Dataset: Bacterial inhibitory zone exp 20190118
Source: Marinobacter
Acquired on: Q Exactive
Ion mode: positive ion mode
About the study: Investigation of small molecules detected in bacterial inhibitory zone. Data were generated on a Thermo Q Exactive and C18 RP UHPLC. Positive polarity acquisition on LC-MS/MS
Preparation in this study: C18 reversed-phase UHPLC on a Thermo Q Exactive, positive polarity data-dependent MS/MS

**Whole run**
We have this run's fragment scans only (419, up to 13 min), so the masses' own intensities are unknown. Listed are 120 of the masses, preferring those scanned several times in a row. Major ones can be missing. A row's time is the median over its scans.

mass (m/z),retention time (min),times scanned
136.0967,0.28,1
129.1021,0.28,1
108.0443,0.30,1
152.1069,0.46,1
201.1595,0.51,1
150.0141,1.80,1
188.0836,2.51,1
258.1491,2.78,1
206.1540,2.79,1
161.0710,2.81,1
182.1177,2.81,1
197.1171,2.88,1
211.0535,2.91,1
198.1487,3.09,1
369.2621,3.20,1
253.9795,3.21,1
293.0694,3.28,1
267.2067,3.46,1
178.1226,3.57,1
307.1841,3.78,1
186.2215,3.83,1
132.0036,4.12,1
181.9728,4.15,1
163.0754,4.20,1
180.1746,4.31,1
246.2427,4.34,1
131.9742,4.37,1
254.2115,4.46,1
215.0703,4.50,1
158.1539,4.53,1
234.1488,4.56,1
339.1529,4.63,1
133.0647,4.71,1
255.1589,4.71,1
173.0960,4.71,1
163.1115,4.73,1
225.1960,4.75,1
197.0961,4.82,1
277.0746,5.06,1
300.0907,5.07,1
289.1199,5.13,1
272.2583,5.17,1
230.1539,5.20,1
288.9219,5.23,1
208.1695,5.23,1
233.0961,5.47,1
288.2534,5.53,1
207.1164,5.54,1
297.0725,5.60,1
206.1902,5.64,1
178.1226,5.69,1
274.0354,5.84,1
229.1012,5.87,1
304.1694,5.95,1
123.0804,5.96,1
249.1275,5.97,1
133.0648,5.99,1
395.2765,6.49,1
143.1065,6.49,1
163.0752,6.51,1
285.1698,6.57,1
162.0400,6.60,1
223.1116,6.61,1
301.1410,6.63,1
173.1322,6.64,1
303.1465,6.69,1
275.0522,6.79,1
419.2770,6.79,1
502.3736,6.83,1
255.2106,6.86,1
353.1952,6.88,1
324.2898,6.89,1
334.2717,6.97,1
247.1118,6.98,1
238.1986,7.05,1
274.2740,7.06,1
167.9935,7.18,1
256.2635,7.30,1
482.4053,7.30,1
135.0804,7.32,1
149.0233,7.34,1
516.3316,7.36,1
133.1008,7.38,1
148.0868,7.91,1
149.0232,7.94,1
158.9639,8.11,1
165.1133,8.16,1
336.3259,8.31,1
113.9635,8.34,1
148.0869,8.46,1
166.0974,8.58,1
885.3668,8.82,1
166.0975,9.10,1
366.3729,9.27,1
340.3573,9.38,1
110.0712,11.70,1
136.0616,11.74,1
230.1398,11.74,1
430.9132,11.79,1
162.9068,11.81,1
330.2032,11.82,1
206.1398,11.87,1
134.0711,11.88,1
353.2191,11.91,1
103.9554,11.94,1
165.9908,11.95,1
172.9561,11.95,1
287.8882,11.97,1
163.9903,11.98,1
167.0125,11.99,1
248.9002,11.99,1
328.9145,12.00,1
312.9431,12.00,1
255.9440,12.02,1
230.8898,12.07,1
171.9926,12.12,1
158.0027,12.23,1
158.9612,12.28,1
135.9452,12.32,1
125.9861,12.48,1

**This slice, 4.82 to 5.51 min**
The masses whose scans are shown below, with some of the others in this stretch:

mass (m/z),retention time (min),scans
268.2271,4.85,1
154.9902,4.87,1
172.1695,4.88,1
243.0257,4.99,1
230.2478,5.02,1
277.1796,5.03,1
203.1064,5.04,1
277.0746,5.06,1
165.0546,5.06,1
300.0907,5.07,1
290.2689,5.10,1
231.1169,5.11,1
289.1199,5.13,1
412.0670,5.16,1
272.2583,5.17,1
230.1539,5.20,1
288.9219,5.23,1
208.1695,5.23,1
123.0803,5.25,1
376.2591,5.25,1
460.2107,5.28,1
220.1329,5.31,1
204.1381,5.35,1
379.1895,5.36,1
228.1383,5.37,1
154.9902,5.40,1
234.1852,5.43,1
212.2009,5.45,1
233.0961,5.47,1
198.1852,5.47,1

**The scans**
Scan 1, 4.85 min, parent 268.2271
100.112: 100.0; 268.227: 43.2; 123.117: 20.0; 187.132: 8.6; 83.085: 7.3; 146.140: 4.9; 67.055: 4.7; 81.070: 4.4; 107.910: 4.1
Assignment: Composition C16H30NO2+; not identified further. (p = 1.00).
Fragment ions:
  268.227 precursor
  123.117 C9H15+ loss of C7H15NO2
  100.112 C6H14N+ loss of C10H16O2
  83.085 C6H11+ loss of C10H19NO2
  81.070 C6H9+ loss of C10H21NO2
  67.055 C5H7+

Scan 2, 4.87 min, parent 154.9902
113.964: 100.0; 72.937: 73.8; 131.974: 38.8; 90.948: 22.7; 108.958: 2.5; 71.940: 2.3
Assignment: Reads as inorganic or metal-containing ion. (p = 0.80)

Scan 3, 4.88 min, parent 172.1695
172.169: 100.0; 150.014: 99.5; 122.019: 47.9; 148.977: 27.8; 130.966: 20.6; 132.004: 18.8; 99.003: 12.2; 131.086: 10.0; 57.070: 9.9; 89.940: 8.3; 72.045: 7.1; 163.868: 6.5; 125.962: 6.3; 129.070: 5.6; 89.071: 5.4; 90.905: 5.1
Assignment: Composition C10H22NO+; not identified further. Some main peaks are unassigned, so the spectrum may be mixed.

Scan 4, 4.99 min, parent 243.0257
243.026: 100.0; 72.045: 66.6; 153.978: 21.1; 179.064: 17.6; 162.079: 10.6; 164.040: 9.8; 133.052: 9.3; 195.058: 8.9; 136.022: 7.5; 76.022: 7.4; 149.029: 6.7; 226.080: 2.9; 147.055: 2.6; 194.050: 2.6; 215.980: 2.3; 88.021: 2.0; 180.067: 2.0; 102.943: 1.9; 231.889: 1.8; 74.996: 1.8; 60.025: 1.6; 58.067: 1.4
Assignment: Best ion formula, uncertain: C9H11N2O2S2+. (p = 0.51).
Fragment ions:
  243.026 precursor
  195.058 C9H11N2OS+ loss of OS
  179.064 C9H11N2S+ loss of O2S
  164.040 C8H8N2S+•
  162.079 C9H10N2O+•
  153.978 C6H4NS2+ loss of C3H7NO2
  149.029 C8H7NS+•
  136.022 C7H6NS+ loss of C2H5NO2S
  133.052 C8H7NO+•
  76.022 C2H6NS+ loss of C7H5NO2S
  72.045 C3H6NO+ loss of C6H5NOS2

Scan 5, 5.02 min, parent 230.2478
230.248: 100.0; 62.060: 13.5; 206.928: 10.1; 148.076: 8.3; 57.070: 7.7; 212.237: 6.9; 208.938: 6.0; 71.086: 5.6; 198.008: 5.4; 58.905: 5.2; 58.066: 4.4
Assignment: Composition C14H32NO+; not identified further. (p = 0.98).
Fragment ions:
  230.248 precursor
  212.237 C14H30N+ loss of H2O
  71.086 C5H11+ loss of C9H21NO
  62.060 C2H8NO+ loss of C12H24
  58.066 C3H8N+ loss of C11H24O
  57.070 C4H9+ loss of C10H23NO

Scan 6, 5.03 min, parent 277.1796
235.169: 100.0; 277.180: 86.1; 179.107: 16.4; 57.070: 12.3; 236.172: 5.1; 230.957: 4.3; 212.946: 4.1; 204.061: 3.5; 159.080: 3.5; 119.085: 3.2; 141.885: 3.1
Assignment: Tentatively (2,6-ditert-butyl-4-formylphenyl) acetate, CC(=O)Oc1c(C(C)(C)C)cc(C=O)cc1C(C)(C)C or a related isomer (C17H24O3, [M+H]+). (p = 0.50).
Fragment ions:
  277.180 precursor
  235.169 C15H23O2+ loss of C2H2O
  179.107 C11H15O2+ loss of C6H10O
  57.070 C4H9+
Ranked candidates for C17H24O3 [M+H]+:
  (2,6-ditert-butyl-4-formylphenyl) acetate, CC(=O)Oc1c(C(C)(C)C)cc(C=O)cc1C(C)(C)C (0.38)
  (2,4-ditert-butyl-6-formylphenyl) acetate, CC(=O)Oc1c(C=O)cc(C(C)(C)C)cc1C(C)(C)C (0.05)
  (3,6-ditert-butyl-2-formylphenyl) acetate, CC(=O)Oc1c(C(C)(C)C)ccc(C(C)(C)C)c1C=O (0.03)
  CC(=O)OC=C1C=C(C(C)(C)C)C(=O)C(C(C)(C)C)=C1 (0.03)
  not listed (0.51)

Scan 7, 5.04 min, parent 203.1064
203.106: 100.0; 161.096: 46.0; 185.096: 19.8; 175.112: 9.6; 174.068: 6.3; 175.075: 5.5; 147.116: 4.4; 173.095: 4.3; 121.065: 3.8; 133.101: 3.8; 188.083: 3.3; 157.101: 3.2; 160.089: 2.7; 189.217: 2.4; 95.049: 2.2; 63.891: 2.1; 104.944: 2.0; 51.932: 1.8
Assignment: Composition C13H15O2+; not identified further. (p = 0.97).
Fragment ions:
  203.106 precursor
  185.096 C13H13O+ loss of H2O
  175.112 C12H15O+ loss of CO
  175.075 C11H11O2+ loss of C2H4
  174.068 C11H10O2+•
  173.095 C12H13O+ loss of CH2O
  161.096 C11H13O+ loss of C2H2O
  157.101 C12H13+ loss of CH2O2
  147.116 C11H15+ loss of C2O2
  133.101 C10H13+ loss of C3H2O2
  121.065 C8H9O+ loss of C5H6O
  95.049 C6H7O+ loss of C7H8O

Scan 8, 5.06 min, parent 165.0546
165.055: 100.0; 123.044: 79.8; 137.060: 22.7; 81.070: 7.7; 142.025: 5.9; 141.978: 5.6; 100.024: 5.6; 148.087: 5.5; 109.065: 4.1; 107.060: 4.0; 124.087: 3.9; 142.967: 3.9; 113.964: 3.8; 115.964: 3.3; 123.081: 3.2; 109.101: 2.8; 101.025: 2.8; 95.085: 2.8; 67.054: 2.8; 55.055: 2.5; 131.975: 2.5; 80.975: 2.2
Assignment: Composition C9H9O3+; not identified further. (p = 0.99).
Fragment ions:
  165.055 precursor
  137.060 C8H9O2+ loss of CO
  123.044 C7H7O2+ loss of C2H2O
  109.065 C7H9O+ loss of C2O2
  81.070 C6H9+ loss of C3O3

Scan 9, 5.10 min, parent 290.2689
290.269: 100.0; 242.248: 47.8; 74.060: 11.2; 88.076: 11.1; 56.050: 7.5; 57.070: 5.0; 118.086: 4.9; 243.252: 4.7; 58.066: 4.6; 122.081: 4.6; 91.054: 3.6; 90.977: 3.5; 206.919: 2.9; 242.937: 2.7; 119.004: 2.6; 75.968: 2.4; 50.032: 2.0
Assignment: C16H36NO3+; most likely C16H35NO3 as [M+H]+. No structure assigned. (p = 0.88).
Fragment ions:
  290.269 precursor
  242.248 C15H32NO+ loss of CH4O2
  122.081 C4H12NO3+ loss of C12H24
  118.086 C5H12NO2+ loss of C11H24O
  91.054 C7H7+
  88.076 C4H10NO+
  74.060 C3H8NO+
  58.066 C3H8N+
  57.070 C4H9+
  56.050 C3H6N+
Ranked candidates for C16H35NO3 [M+H]+:
  N,N-bis(2-hydroxyethyl)dodecan-1-amine oxide, CCCCCCCCCCCC[N+]([O-])(CCO)CCO (0.49)
  not listed (0.51)

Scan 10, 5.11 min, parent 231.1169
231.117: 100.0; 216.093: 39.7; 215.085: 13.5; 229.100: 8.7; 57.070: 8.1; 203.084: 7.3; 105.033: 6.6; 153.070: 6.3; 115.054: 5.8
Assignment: Composition C18H15+; not identified further. (p = 1.00).
Fragment ions:
  231.117 precursor
  216.093 C17H12+•
  215.085 C17H11+ loss of CH4
  153.070 C12H9+ loss of C6H6
  115.054 C9H7+ loss of C9H8

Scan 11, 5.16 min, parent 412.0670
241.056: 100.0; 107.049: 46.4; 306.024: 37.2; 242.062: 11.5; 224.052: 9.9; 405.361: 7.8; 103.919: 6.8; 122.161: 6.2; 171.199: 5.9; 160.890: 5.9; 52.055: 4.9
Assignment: Best ion formula, uncertain: C21H18NO4S2+. (p = 0.62).
Fragment ions:
  241.056 C14H11NOS+•
  107.049 C7H7O+

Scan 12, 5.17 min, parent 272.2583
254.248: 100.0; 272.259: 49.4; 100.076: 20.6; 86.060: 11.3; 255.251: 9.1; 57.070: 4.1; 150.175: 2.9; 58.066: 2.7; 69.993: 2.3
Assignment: C16H34NO2+; most likely C16H33NO2 as [M+H]+. No structure assigned. (p = 0.81).
Fragment ions:
  272.259 precursor
  254.248 C16H32NO+ loss of H2O
  100.076 C5H10NO+ loss of C11H24O
  86.060 C4H8NO+ loss of C12H26O
  57.070 C4H9+
Ranked candidates for C16H33NO2 [M+H]+:
  CCCCCCCCCCCCN1CCOC(O)C1 (in silico) (0.11)
  not listed (0.89)

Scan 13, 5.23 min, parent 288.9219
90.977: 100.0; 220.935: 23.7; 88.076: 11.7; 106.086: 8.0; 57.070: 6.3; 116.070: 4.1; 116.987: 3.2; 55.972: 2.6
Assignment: Reads as inorganic or metal-containing ion. (p = 0.80)

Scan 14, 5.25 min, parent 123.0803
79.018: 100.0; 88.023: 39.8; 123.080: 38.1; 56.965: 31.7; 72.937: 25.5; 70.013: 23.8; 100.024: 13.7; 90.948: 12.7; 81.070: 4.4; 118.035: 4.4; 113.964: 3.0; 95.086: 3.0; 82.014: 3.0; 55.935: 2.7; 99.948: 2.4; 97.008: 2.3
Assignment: C8H11O+; most likely C8H10O as [M+H]+. No structure assigned. Some main peaks are unassigned, so the spectrum may be mixed.

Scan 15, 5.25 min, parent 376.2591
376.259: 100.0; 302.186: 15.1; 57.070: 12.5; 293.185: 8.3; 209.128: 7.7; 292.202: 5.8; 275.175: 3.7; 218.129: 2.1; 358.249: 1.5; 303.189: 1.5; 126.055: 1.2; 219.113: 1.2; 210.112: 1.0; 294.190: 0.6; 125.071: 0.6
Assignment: Likely CC(C)(C)C(=O)Nc1cc(NC(=O)C(C)(C)C)cc(NC(=O)C(C)(C)C)c1 (C21H33N3O3, [M+H]+). (p = 0.75). Likely class: Benzene and substituted derivatives.
Fragment ions:
  376.259 precursor
  358.249 C21H32N3O2+ loss of H2O
  302.186 C17H24N3O2+ loss of C4H10O
  293.185 C16H25N2O3+ loss of C5H9N
  292.202 C16H26N3O2+ from *Nc1cc(NC(=O)C(C)(C)C)cc(NC(=O)C(C)(C)C)c1
  275.175 C16H23N2O2+ from *c1cc(NC(=O)C(C)(C)C)cc(NC(=O)C(C)(C)C)c1
  219.113 C12H15N2O2+ loss of C9H19NO
  218.129 C12H16N3O+ loss of C9H18O2
  210.112 C11H16NO3+ loss of C10H18N2
  209.128 C11H17N2O2+ loss of C10H17NO
  126.055 C6H8NO2+
  125.071 C6H9N2O+
  57.070 C4H9+ from *C(C)(C)C
Ranked candidates for C21H33N3O3 [M+H]+:
  CC(C)(C)C(=O)Nc1cc(NC(=O)C(C)(C)C)cc(NC(=O)C(C)(C)C)c1 (0.75)
  not listed (0.25)

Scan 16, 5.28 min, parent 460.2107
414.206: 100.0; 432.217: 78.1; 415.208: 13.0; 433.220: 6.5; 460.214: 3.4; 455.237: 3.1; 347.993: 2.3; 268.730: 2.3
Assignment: Precursor loses CO to 432.217, CH2O2 to 414.206. Ranked ion formulas (unconfirmed): C28H30NO5+ 0.22. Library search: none.

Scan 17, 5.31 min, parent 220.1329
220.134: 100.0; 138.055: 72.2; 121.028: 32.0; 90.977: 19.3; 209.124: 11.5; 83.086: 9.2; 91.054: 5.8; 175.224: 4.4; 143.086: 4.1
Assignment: C13H18NO2+; most likely C13H17NO2 as [M+H]+. No structure assigned. (p = 0.96). Likely class: Benzene and substituted derivatives.
Fragment ions:
  220.134 precursor
  143.086 C11H11+ loss of C2H7NO2
  138.055 C7H8NO2+ loss of C6H10
  121.028 C7H5O2+ loss of C6H13N
  91.054 C7H7+ loss of C6H11NO2
  83.086 C6H11+ loss of C7H7NO2
Ranked candidates for C13H17NO2 [M+H]+:
  N-cyclohexyl-4-hydroxybenzamide, O=C(NC1CCCCC1)c1ccc(O)cc1 (0.18)
  N-cyclohexyl-2-hydroxybenzamide, O=C(NC1CCCCC1)c1ccccc1O (0.08)
  not listed (0.74)

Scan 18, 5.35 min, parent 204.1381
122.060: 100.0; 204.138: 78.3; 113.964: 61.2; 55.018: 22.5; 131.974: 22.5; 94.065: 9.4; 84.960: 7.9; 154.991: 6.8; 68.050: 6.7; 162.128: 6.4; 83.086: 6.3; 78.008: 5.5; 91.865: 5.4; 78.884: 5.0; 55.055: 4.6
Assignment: Composition C13H18NO+; not identified further. (p = 0.99).
Fragment ions:
  204.138 precursor
  162.128 C11H16N+ loss of C2H2O
  122.060 C7H8NO+ loss of C6H10
  94.065 C6H8N+ loss of C7H10O
  83.086 C6H11+ loss of C7H7NO
  68.050 C4H6N+ loss of C9H12O
  55.055 C4H7+ loss of C9H11NO
  55.018 C3H3O+ loss of C10H15N

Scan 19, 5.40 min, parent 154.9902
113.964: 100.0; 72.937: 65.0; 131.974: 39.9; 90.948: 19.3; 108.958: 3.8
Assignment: Reads as inorganic or metal-containing ion. (p = 0.80)

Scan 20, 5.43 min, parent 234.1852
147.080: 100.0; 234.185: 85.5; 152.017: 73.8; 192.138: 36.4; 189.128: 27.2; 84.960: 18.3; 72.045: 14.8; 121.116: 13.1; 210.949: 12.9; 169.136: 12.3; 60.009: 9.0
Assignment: C15H24NO+; most likely C15H23NO as [M+H]+. No structure assigned. (p = 0.80).
Fragment ions:
  234.185 precursor
  192.138 C12H18NO+ loss of C3H6
  189.128 C13H17O+ loss of C2H7N
  147.080 C10H11O+ loss of C5H13N
  72.045 C3H6NO+ loss of C12H18

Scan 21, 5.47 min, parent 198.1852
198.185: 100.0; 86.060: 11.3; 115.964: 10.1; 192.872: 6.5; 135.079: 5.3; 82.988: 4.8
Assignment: C12H24NO+; most likely C12H23NO as [M+H]+. No structure assigned.

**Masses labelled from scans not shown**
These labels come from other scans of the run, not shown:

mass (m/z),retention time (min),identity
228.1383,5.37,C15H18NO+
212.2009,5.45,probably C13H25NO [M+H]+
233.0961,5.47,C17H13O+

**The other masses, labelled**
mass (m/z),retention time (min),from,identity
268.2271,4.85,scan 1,C16H30NO2+
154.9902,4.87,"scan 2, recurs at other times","probably an inorganic or metal-containing ion (perhaps background, or a peak's tail)"
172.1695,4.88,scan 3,probably C10H22NO+ (the spectrum may be mixed)
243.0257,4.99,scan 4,tentatively C9H11N2O2S2+
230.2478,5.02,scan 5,C14H32NO+
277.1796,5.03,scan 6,"tentatively (2,6-ditert-butyl-4-formylphenyl) acetate or an isomer, C17H24O3 [M+H]+, usually a lab contaminant"
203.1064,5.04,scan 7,C13H15O2+
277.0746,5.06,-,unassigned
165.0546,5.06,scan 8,C9H9O3+
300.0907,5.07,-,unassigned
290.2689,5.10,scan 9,probably C16H35NO3 [M+H]+
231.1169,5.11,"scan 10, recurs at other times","C18H15+ (perhaps background, or a peak's tail)"
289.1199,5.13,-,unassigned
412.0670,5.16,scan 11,tentatively C21H18NO4S2+
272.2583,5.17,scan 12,probably C16H33NO2 [M+H]+
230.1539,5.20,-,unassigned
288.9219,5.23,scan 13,probably an inorganic or metal-containing ion
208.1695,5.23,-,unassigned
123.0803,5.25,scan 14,probably C8H10O [M+H]+ (the spectrum may be mixed)
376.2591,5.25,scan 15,"likely CC(C)(C)C(=O)Nc1cc(NC(=O)C(C)(C)C)cc(NC(=O)C(C)(C)C)c1, C21H33N3O3 [M+H]+, usually a lab contaminant"
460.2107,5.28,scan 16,unassigned
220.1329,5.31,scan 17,probably C13H17NO2 [M+H]+
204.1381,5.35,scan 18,C13H18NO+
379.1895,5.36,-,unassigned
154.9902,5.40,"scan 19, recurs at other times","probably an inorganic or metal-containing ion (perhaps background, or a peak's tail)"
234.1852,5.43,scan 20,probably C15H23NO [M+H]+
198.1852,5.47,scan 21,probably C12H23NO [M+H]+